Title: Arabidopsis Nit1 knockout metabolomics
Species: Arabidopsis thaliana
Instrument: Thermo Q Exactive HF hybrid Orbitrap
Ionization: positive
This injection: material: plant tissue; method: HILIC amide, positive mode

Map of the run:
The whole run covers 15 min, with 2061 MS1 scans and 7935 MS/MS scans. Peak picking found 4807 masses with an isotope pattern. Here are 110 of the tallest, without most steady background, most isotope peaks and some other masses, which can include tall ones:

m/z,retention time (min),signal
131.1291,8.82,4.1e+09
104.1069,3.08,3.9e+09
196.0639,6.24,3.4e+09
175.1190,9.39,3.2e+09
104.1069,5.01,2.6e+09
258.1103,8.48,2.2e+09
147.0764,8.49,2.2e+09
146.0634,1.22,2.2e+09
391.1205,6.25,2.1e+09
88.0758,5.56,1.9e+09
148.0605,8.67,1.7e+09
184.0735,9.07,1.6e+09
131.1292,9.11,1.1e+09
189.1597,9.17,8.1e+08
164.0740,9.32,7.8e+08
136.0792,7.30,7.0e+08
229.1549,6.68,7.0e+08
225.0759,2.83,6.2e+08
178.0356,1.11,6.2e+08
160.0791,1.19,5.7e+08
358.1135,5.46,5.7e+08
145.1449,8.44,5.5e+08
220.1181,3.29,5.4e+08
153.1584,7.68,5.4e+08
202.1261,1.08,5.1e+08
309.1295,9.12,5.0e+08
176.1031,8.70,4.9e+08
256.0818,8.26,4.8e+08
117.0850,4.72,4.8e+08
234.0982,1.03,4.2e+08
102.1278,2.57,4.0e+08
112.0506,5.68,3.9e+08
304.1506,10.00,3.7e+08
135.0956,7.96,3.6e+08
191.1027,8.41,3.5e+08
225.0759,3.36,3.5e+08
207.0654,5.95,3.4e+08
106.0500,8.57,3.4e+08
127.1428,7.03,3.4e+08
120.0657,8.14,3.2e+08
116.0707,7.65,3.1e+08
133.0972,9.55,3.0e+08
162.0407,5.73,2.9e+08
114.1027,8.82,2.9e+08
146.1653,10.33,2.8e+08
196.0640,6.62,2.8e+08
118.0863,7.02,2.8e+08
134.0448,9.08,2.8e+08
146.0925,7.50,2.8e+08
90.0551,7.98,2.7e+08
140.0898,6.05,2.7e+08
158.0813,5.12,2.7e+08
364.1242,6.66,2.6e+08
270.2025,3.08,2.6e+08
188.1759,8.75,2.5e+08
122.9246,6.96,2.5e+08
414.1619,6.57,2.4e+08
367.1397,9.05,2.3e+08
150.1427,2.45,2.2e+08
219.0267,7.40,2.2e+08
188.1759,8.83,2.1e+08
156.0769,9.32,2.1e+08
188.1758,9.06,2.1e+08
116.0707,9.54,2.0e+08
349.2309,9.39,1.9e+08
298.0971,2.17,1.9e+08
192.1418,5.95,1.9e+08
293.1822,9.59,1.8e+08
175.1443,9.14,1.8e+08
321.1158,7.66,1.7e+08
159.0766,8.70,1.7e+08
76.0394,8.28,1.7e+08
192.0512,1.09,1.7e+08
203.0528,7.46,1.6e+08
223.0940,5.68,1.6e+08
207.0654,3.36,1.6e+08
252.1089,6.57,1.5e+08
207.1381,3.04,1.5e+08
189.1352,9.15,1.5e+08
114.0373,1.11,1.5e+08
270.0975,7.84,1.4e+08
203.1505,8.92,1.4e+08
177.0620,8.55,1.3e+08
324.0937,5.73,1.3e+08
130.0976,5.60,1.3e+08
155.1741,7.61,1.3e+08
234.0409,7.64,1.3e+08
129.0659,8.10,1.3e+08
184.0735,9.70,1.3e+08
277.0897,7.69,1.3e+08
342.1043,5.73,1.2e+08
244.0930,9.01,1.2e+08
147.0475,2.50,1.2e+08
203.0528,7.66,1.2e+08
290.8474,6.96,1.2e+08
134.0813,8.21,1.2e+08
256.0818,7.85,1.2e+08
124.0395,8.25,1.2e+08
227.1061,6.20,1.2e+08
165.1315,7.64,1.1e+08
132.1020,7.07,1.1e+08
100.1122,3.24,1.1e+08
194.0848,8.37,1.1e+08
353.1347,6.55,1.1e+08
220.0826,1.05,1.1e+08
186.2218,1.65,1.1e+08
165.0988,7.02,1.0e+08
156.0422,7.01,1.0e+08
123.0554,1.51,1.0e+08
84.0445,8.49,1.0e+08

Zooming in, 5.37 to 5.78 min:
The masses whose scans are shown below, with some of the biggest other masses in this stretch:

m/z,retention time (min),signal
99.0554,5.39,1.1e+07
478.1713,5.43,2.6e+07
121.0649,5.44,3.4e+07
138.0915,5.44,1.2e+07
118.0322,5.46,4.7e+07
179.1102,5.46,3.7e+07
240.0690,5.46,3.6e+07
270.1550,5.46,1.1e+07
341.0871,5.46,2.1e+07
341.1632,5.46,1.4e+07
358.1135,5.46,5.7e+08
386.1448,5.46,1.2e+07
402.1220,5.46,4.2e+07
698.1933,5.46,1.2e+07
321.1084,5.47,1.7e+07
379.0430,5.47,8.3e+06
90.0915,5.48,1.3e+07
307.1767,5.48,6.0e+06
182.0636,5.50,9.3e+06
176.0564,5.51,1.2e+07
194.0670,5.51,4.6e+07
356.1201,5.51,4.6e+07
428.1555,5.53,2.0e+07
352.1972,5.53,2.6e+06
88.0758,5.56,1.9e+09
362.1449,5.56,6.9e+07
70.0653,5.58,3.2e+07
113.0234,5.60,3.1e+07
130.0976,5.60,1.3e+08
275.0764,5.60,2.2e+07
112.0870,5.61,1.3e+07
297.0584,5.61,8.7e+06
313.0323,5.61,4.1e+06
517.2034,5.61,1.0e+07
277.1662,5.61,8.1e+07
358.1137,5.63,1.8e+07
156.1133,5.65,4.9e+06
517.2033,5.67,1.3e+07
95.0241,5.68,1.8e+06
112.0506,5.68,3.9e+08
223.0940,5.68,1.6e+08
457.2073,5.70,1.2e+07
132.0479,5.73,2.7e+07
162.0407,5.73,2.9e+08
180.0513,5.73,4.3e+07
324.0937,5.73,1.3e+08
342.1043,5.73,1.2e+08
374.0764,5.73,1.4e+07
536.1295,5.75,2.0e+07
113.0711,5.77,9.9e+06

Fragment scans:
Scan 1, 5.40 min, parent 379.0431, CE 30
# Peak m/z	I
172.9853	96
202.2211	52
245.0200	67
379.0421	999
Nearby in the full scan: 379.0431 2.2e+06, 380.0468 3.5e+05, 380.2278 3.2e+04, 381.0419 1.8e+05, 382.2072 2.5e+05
Ion formula C15H16KO9+; adduct and structure open. This ion alone may not settle the call.

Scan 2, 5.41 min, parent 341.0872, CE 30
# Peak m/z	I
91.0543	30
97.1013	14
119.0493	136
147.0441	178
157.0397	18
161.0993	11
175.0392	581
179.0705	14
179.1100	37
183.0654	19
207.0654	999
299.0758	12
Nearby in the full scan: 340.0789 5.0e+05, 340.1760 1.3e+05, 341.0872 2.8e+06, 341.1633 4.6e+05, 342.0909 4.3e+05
Elutes with scan 1, and together they fit one molecule, C15H16O9, as [M+K]+ there and [M+H]+ here. Formula C15H16O9, ion [M+H]+. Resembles Sinapoyl malate (O=C(C=Cc1cc(OC)c(O)c(OC)c1)OC(CC(=O)O)C(=O)O) but not peak for peak; possibly an isomer. Belongs to Phenylpropanoids and polyketides > Cinnamic acids and derivatives.
Annotated peaks:
  207.0654 C11H11O4+
  179.0705 C10H11O3+
  175.0392 C10H7O3+
  147.0441 C9H7O2+
  119.0493 C8H7O+
  91.0543 C7H7+

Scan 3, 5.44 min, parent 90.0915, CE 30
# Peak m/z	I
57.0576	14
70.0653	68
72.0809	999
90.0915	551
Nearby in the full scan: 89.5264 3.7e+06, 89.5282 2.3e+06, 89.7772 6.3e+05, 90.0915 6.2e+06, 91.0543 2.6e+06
Likely Dimethylethanolamine, CN(C)CCO (C4H11NO, [M+H]+). (p = 0.77). Class: Organonitrogen compounds.
Annotated peaks:
  90.0915 precursor
  72.0809 C4H10N+ loss of H2O
Chance of each structure for C4H11NO [M+H]+:
  0.77 Dimethylethanolamine, CN(C)CCO
  0.23 other

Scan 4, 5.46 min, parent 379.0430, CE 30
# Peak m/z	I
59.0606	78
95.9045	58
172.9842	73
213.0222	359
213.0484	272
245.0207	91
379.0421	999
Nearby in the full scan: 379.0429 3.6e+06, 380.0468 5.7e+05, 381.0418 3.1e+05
Appears at about the same time as scan 2, and together they fit one molecule, C15H16O9, as [M+H]+ there and [M+K]+ here. So this ion is probably C15H16KO9+.

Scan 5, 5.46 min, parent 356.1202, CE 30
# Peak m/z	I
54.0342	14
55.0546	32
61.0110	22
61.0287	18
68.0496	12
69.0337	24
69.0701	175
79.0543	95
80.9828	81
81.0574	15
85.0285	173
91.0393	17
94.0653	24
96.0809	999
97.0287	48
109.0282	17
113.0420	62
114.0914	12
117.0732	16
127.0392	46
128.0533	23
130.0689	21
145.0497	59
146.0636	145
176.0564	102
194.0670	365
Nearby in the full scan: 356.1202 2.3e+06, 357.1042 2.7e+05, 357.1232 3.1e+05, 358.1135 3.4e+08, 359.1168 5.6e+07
Likely 5-Methylthiopentyldesulfoglucosinolate, CSCCCCCC(=NO)SC1OC(CO)C(O)C(O)C1O (C13H25NO6S2, [M+H]+). (p = 0.70). Class: Organooxygen compounds.
Annotated peaks:
  194.0670 C7H16NOS2+ (*SC(CCCCCSC)=NO)
  176.0564 C7H14NS2+
  146.0636 C6H12NOS+
  145.0497 C6H9O4+
  127.0392 C6H7O3+
  113.0420 C6H9S+
  97.0287 C5H5O2+
  96.0809 C6H10N+
  85.0285 C4H5O2+
  79.0543 C6H7+
  69.0701 C5H9+
Chance of each structure for C13H25NO6S2 [M+H]+:
  0.70 5-Methylthiopentyldesulfoglucosinolate, CSCCCCCC(=NO)SC1OC(CO)C(O)C(O)C1O
  0.04 C[S+]([O-])CCCCCC(=N)SC1OC(CO)C(O)C(O)C1O
  0.26 other

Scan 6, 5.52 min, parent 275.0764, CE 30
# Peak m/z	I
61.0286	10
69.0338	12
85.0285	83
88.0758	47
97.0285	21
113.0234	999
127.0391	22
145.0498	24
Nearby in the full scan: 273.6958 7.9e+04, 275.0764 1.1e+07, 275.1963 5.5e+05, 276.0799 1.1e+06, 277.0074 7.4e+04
[M+H]+ of C11H14O8; a weak lead is Erigeroside, O=c1ccocc1OC1OC(CO)C(O)C(O)C1O or something close to it. (p = 0.54). Class: Organooxygen compounds.
Annotated peaks:
  113.0234 C5H5O3+
  85.0285 C4H5O2+

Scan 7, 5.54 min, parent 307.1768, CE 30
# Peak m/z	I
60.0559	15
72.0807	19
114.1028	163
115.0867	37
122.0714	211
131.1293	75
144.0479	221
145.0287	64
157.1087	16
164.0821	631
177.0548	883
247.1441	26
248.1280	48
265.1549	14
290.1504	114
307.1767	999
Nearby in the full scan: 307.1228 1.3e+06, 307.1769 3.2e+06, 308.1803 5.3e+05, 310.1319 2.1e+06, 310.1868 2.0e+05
Tentatively Feruloyl agmatine, COc1cc(C=CC(=O)NCCCCNC(=N)N)ccc1O (C15H22N4O3, [M+H]+). (p = 0.57). Class: Cinnamic acids and derivatives.
Annotated peaks:
  307.1767 precursor
  290.1504 C15H20N3O3+ loss of NH3
  248.1280 C14H18NO3+ loss of CH5N3
  177.0548 C10H9O3+
  164.0821 C8H10N3O+
  145.0287 C9H5O2+
  131.1293 C5H15N4+
  122.0714 C6H8N3+
  115.0867 C5H11N2O+
  114.1028 C5H12N3+
Chance of each structure for C15H22N4O3 [M+H]+:
  0.57 Feruloyl agmatine, COc1cc(C=CC(=O)NCCCCNC(=N)N)ccc1O
  0.03 COc1cc(C=CC(=O)NC(N)=NCCCCN)ccc1O
  0.40 other

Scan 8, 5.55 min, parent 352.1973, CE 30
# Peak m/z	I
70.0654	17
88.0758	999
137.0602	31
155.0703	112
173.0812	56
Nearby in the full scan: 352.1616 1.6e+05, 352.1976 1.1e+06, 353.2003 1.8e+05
Ion formula C15H30NO8+; adduct and structure open. (p = 0.96).
Annotated peaks:
  173.0812 C8H13O4+
  155.0703 C8H11O3+
  88.0758 C4H10NO+

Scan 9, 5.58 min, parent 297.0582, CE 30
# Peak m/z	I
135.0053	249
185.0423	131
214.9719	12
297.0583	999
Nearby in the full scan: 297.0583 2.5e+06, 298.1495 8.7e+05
Comes out with scan 6, and the two masses fit one molecule, C11H14O8, as [M+H]+ there and [M+Na]+ here. That would make the ion C11H14NaO8+.
Annotated peaks:
  297.0583 precursor
  185.0423 C6H10NaO5+
  135.0053 C5H4NaO3+
Chance of each structure for C11H14O8 [M+Na]+:
  0.41 Erigeroside, O=c1ccocc1OC1OC(CO)C(O)C(O)C1O
  0.59 other

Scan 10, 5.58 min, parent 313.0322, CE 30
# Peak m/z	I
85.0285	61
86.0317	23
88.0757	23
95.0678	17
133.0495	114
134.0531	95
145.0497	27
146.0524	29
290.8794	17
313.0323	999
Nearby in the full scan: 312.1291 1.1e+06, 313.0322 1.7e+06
Elutes with scan 6, and together they fit one molecule, C11H14O8, as [M+H]+ there and [M+K]+ here. That would make the ion C11H14KO8+.

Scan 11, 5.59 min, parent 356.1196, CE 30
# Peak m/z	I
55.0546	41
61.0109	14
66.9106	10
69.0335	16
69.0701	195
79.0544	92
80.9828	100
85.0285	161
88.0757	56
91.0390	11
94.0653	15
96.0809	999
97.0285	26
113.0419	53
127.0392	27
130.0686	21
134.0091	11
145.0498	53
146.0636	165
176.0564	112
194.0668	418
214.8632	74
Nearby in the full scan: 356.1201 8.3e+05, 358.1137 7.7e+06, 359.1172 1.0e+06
Likely 5-Methylthiopentyldesulfoglucosinolate, CSCCCCCC(=NO)SC1OC(CO)C(O)C(O)C1O (C13H25NO6S2, [M+H]+). (p = 0.70). Class: Organooxygen compounds.
Annotated peaks:
  194.0668 C7H16NOS2+ (*SC(CCCCCSC)=NO)
  176.0564 C7H14NS2+
  146.0636 C6H12NOS+
  145.0498 C6H9O4+
  113.0419 C6H9S+
  96.0809 C6H10N+
  88.0757 C4H10NO+
  85.0285 C4H5O2+
  79.0544 C6H7+
  69.0701 C5H9+
  55.0546 C4H7+
Chance of each structure for C13H25NO6S2 [M+H]+:
  0.70 5-Methylthiopentyldesulfoglucosinolate, CSCCCCCC(=NO)SC1OC(CO)C(O)C(O)C1O
  0.04 C[S+]([O-])CCCCCC(=N)SC1OC(CO)C(O)C(O)C1O
  0.26 other

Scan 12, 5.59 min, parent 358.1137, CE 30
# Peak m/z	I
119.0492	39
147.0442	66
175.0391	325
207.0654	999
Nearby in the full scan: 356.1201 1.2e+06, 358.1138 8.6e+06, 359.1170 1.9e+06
Tentatively Sinapoyl malate, COc1cc(C=CC(=O)OC(CC(=O)O)C(=O)O)cc(OC)c1O (C15H16O9, [M+NH4]+). (p = 0.55). Class: Cinnamic acids and derivatives.
Annotated peaks:
  207.0654 C11H11O4+
  175.0391 C10H7O3+
  147.0442 C9H7O2+
Chance of each structure for C15H16O9 [M+NH4]+:
  0.55 Sinapoyl malate, COc1cc(C=CC(=O)OC(CC(=O)O)C(=O)O)cc(OC)c1O
  0.45 other

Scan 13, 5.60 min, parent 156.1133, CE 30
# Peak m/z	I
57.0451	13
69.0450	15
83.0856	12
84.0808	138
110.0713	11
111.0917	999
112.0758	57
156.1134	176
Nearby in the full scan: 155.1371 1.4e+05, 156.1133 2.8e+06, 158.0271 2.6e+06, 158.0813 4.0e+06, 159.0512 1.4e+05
Ion C7H14N3O+, likely [M+H]+ of C7H13N3O; structure open. (p = 0.71). Class: Carboxylic acids and derivatives.
Annotated peaks:
  156.1134 precursor
  112.0758 C6H10NO+ loss of CH4N2
  111.0917 C6H11N2+ loss of CH3NO
  84.0808 C5H10N+ loss of C2H4N2O

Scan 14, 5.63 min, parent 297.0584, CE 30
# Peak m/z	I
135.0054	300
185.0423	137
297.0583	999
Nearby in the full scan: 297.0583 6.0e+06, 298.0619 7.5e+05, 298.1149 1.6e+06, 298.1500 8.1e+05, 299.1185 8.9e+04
Comes out with scan 6, and together they fit one molecule, C11H14O8, as [M+H]+ there and [M+Na]+ here. The ion is then C11H14NaO8+.
Annotated peaks:
  297.0583 precursor
  185.0423 C6H10NaO5+
  135.0054 C5H4NaO3+
Chance of each structure for C11H14O8 [M+Na]+:
  0.49 Erigeroside, O=c1ccocc1OC1OC(CO)C(O)C(O)C1O
  0.51 other

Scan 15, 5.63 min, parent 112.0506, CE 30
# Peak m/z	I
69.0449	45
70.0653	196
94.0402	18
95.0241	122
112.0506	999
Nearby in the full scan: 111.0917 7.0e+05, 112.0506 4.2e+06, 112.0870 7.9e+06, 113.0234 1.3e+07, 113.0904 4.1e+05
Likely Cytosine, N=c1ccnc(O)[nH]1 (C4H5N3O, [M+H]+). The spectrum may be mixed.

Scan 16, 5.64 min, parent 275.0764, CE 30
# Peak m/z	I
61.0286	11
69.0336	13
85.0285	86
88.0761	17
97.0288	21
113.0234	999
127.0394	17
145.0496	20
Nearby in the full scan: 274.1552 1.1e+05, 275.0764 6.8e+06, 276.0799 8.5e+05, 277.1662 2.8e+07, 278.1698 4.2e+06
[M+H]+ of C11H14O8; a weak lead is Erigeroside, O=c1ccocc1OC1OC(CO)C(O)C(O)C1O or something close to it. (p = 0.54). Class: Organooxygen compounds.
Annotated peaks:
  113.0234 C5H5O3+
  85.0285 C4H5O2+

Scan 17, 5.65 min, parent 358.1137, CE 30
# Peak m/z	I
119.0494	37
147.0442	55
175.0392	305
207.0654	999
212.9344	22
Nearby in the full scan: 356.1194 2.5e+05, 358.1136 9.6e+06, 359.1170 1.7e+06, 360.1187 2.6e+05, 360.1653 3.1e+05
Tentatively Sinapoyl malate, COc1cc(C=CC(=O)OC(CC(=O)O)C(=O)O)cc(OC)c1O (C15H16O9, [M+NH4]+). (p = 0.55). Class: Cinnamic acids and derivatives.
Annotated peaks:
  207.0654 C11H11O4+
  175.0392 C10H7O3+
  147.0442 C9H7O2+
Chance of each structure for C15H16O9 [M+NH4]+:
  0.55 Sinapoyl malate, COc1cc(C=CC(=O)OC(CC(=O)O)C(=O)O)cc(OC)c1O
  0.45 other

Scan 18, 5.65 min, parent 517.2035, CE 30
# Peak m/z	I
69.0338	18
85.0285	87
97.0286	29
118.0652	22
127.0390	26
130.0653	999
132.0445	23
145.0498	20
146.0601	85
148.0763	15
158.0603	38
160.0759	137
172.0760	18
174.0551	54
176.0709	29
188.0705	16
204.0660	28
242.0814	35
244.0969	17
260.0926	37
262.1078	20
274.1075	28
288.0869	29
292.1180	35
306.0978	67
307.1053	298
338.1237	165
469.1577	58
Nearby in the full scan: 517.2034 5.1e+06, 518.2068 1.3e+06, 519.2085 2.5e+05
[M+NH4]+ of C22H29NO12; a weak lead is O=C(O)Cc1cn(C2OC(CO)C(O)C(O)C2OC2OC(CO)C(O)C(O)C2O)c2ccccc12 or something close to it. (p = 0.68).
Annotated peaks:
  338.1237 C16H20NO7+
  307.1053 C15H17NO6+•
  306.0978 C15H16NO6+
  174.0551 C10H8NO2+
  160.0759 C10H10NO+
  146.0601 C9H8NO+
  130.0653 C9H8N+
  85.0285 C4H5O2+

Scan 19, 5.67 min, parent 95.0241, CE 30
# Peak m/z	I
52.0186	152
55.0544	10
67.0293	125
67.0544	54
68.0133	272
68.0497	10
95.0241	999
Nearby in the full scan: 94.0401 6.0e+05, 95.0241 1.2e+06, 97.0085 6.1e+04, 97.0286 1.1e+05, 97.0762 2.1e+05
Elutes with scan 15, and together they fit one molecule, C4H5N3O, as [M+H]+ there and [M+H-NH3]+ here. That would make the ion C4H3N2O+.
Annotated peaks:
  95.0241 precursor
  68.0133 C3H2NO+ loss of HCN
  67.0293 C3H3N2+ loss of CO
  52.0186 C3H2N+ loss of HNCO

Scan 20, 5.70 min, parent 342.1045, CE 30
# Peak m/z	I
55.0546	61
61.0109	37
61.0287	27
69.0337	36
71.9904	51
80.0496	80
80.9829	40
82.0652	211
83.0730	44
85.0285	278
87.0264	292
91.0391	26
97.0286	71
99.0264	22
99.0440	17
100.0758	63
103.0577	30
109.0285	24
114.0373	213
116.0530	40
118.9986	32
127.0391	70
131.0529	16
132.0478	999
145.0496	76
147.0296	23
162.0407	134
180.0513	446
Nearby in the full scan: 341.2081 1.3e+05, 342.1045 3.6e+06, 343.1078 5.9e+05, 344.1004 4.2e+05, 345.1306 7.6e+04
Tentatively 4-(methylthio)butyldesulfoglucosinolate, CSCCCCC(=NO)SC1OC(CO)C(O)C(O)C1O (C12H23NO6S2, [M+H]+). (p = 0.67). Class: Organooxygen compounds.
Annotated peaks:
  180.0513 C6H14NOS2+
  162.0407 C6H12NS2+
  145.0496 C6H9O4+
  132.0478 C5H10NOS+
  127.0391 C6H7O3+
  116.0530 C5H10NS+
  114.0373 C5H8NS+
  100.0758 C5H10NO+
  97.0286 C5H5O2+
  87.0264 C4H7S+
  85.0285 C4H5O2+
  82.0652 C5H8N+
  80.0496 C5H6N+
  71.9904 C2H2NS+
  55.0546 C4H7+
Chance of each structure for C12H23NO6S2 [M+H]+:
  0.67 4-(methylthio)butyldesulfoglucosinolate, CSCCCCC(=NO)SC1OC(CO)C(O)C(O)C1O
  0.33 other

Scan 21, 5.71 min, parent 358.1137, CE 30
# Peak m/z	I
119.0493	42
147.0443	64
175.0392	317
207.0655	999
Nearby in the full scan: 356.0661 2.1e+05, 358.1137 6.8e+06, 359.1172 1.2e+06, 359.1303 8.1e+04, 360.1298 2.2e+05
Tentatively Sinapoyl malate, COc1cc(C=CC(=O)OC(CC(=O)O)C(=O)O)cc(OC)c1O (C15H16O9, [M+NH4]+). (p = 0.55). Class: Cinnamic acids and derivatives.
Annotated peaks:
  207.0655 C11H11O4+
  175.0392 C10H7O3+
  147.0443 C9H7O2+
  119.0493 C8H7O+
Chance of each structure for C15H16O9 [M+NH4]+:
  0.55 Sinapoyl malate, COc1cc(C=CC(=O)OC(CC(=O)O)C(=O)O)cc(OC)c1O
  0.45 other

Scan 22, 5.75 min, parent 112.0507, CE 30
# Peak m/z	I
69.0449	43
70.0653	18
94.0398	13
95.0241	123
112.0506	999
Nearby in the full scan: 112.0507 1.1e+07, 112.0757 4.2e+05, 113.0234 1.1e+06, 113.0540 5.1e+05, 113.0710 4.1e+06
Likely Cytosine, N=c1ccnc(O)[nH]1 (C4H5N3O, [M+H]+). (p = 0.89). Class: Diazines.
Annotated peaks:
  112.0506 precursor
  95.0241 C4H3N2O+ loss of NH3
  94.0398 C4H4N3+ loss of H2O
  69.0449 C3H5N2+ loss of HNCO
Chance of each structure for C4H5N3O [M+H]+:
  0.89 Cytosine, N=c1ccnc(O)[nH]1
  0.11 other

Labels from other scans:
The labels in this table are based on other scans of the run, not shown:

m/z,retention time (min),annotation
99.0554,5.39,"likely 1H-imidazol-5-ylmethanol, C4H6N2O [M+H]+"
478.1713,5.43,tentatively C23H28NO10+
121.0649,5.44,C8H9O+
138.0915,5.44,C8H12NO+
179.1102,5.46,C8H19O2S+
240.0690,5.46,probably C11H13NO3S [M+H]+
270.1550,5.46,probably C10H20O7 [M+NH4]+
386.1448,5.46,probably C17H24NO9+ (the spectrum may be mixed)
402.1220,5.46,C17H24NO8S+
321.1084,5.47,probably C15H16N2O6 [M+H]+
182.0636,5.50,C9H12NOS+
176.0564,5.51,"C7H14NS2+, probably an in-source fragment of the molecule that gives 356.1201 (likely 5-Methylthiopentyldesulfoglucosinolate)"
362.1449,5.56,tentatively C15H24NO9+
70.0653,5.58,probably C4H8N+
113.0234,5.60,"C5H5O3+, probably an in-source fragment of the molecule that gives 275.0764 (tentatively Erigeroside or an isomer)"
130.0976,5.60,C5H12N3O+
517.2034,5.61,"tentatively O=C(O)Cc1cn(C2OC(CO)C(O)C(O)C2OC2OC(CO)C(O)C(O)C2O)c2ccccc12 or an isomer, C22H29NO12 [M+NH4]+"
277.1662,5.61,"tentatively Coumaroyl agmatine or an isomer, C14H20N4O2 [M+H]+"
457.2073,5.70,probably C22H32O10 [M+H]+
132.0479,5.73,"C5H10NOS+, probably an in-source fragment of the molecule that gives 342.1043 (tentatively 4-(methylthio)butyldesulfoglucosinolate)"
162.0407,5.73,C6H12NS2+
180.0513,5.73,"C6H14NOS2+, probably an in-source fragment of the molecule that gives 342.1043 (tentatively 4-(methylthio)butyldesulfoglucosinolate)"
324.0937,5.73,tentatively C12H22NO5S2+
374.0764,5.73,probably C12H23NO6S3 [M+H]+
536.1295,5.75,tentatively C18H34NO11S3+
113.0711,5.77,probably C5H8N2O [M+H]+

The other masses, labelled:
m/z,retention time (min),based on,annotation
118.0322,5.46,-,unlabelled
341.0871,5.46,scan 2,"tentatively Sinapoyl malate or an isomer, C15H16O9 [M+H]+"
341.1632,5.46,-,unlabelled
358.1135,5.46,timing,probably [M+NH4]+ of the molecule that gives 341.0871 (tentatively Sinapoyl malate or an isomer)
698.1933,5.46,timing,probably [2M+NH4]+ of the molecule that gives 341.0871 (tentatively Sinapoyl malate or an isomer)
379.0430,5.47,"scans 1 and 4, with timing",probably [M+K]+ of the molecule that gives 341.0871 (tentatively Sinapoyl malate or an isomer)
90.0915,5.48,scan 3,"likely Dimethylethanolamine, C4H11NO [M+H]+"
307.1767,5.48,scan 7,"tentatively Feruloyl agmatine, C15H22N4O3 [M+H]+"
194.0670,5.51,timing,probably an in-source fragment of the molecule that gives 356.1201 (likely 5-Methylthiopentyldesulfoglucosinolate)
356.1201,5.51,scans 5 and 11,"likely 5-Methylthiopentyldesulfoglucosinolate, C13H25NO6S2 [M+H]+"
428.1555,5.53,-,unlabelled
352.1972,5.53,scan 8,C15H30NO8+
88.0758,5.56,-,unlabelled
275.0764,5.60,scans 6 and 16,"tentatively Erigeroside or an isomer, C11H14O8 [M+H]+"
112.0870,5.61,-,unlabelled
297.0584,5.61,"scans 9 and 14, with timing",probably [M+Na]+ of the molecule that gives 275.0764 (tentatively Erigeroside or an isomer)
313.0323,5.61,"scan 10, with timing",probably [M+K]+ of the molecule that gives 275.0764 (tentatively Erigeroside or an isomer)
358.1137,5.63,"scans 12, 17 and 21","tentatively Sinapoyl malate, C15H16O9 [M+NH4]+"
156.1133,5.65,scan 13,probably C7H13N3O [M+H]+
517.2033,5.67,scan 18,"tentatively O=C(O)Cc1cn(C2OC(CO)C(O)C(O)C2OC2OC(CO)C(O)C(O)C2O)c2ccccc12 or an isomer, C22H29NO12 [M+NH4]+"
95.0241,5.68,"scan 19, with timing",probably [M+H-NH3]+ of the molecule that gives 112.0506 (likely Cytosine)
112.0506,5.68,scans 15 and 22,"likely Cytosine, C4H5N3O [M+H]+ (the spectrum may be mixed)"
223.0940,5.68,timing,probably [2M+H]+ of the molecule that gives 112.0506 (likely Cytosine)
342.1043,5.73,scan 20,"tentatively 4-(methylthio)butyldesulfoglucosinolate, C12H23NO6S2 [M+H]+"

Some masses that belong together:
- At 5.46 min, 4 masses probably come from one molecule, tentatively Sinapoyl malate or an isomer (C15H16O9): 341.0871 [M+H]+, 358.1135 [M+NH4]+, 379.0430 [M+K]+ and 698.1933 [2M+NH4]+.
- At 5.51 min, 3 masses probably come from one molecule, likely 5-Methylthiopentyldesulfoglucosinolate (C13H25NO6S2): 356.1201 [M+H]+, 176.0564 fragment and 194.0670 fragment.
- At 5.60 min, 4 masses probably come from one molecule, tentatively Erigeroside or an isomer (C11H14O8): 275.0764 [M+H]+, 297.0584 [M+Na]+, 313.0323 [M+K]+ and 113.0234 fragment.
- At 5.68 min, 3 masses probably come from one molecule, likely Cytosine (C4H5N3O): 112.0506 [M+H]+, 223.0940 [2M+H]+ and 95.0241 [M+H-NH3]+.
- At 5.73 min, 3 masses probably come from one molecule, tentatively 4-(methylthio)butyldesulfoglucosinolate (C12H23NO6S2): 342.1043 [M+H]+, 132.0479 fragment and 180.0513 fragment.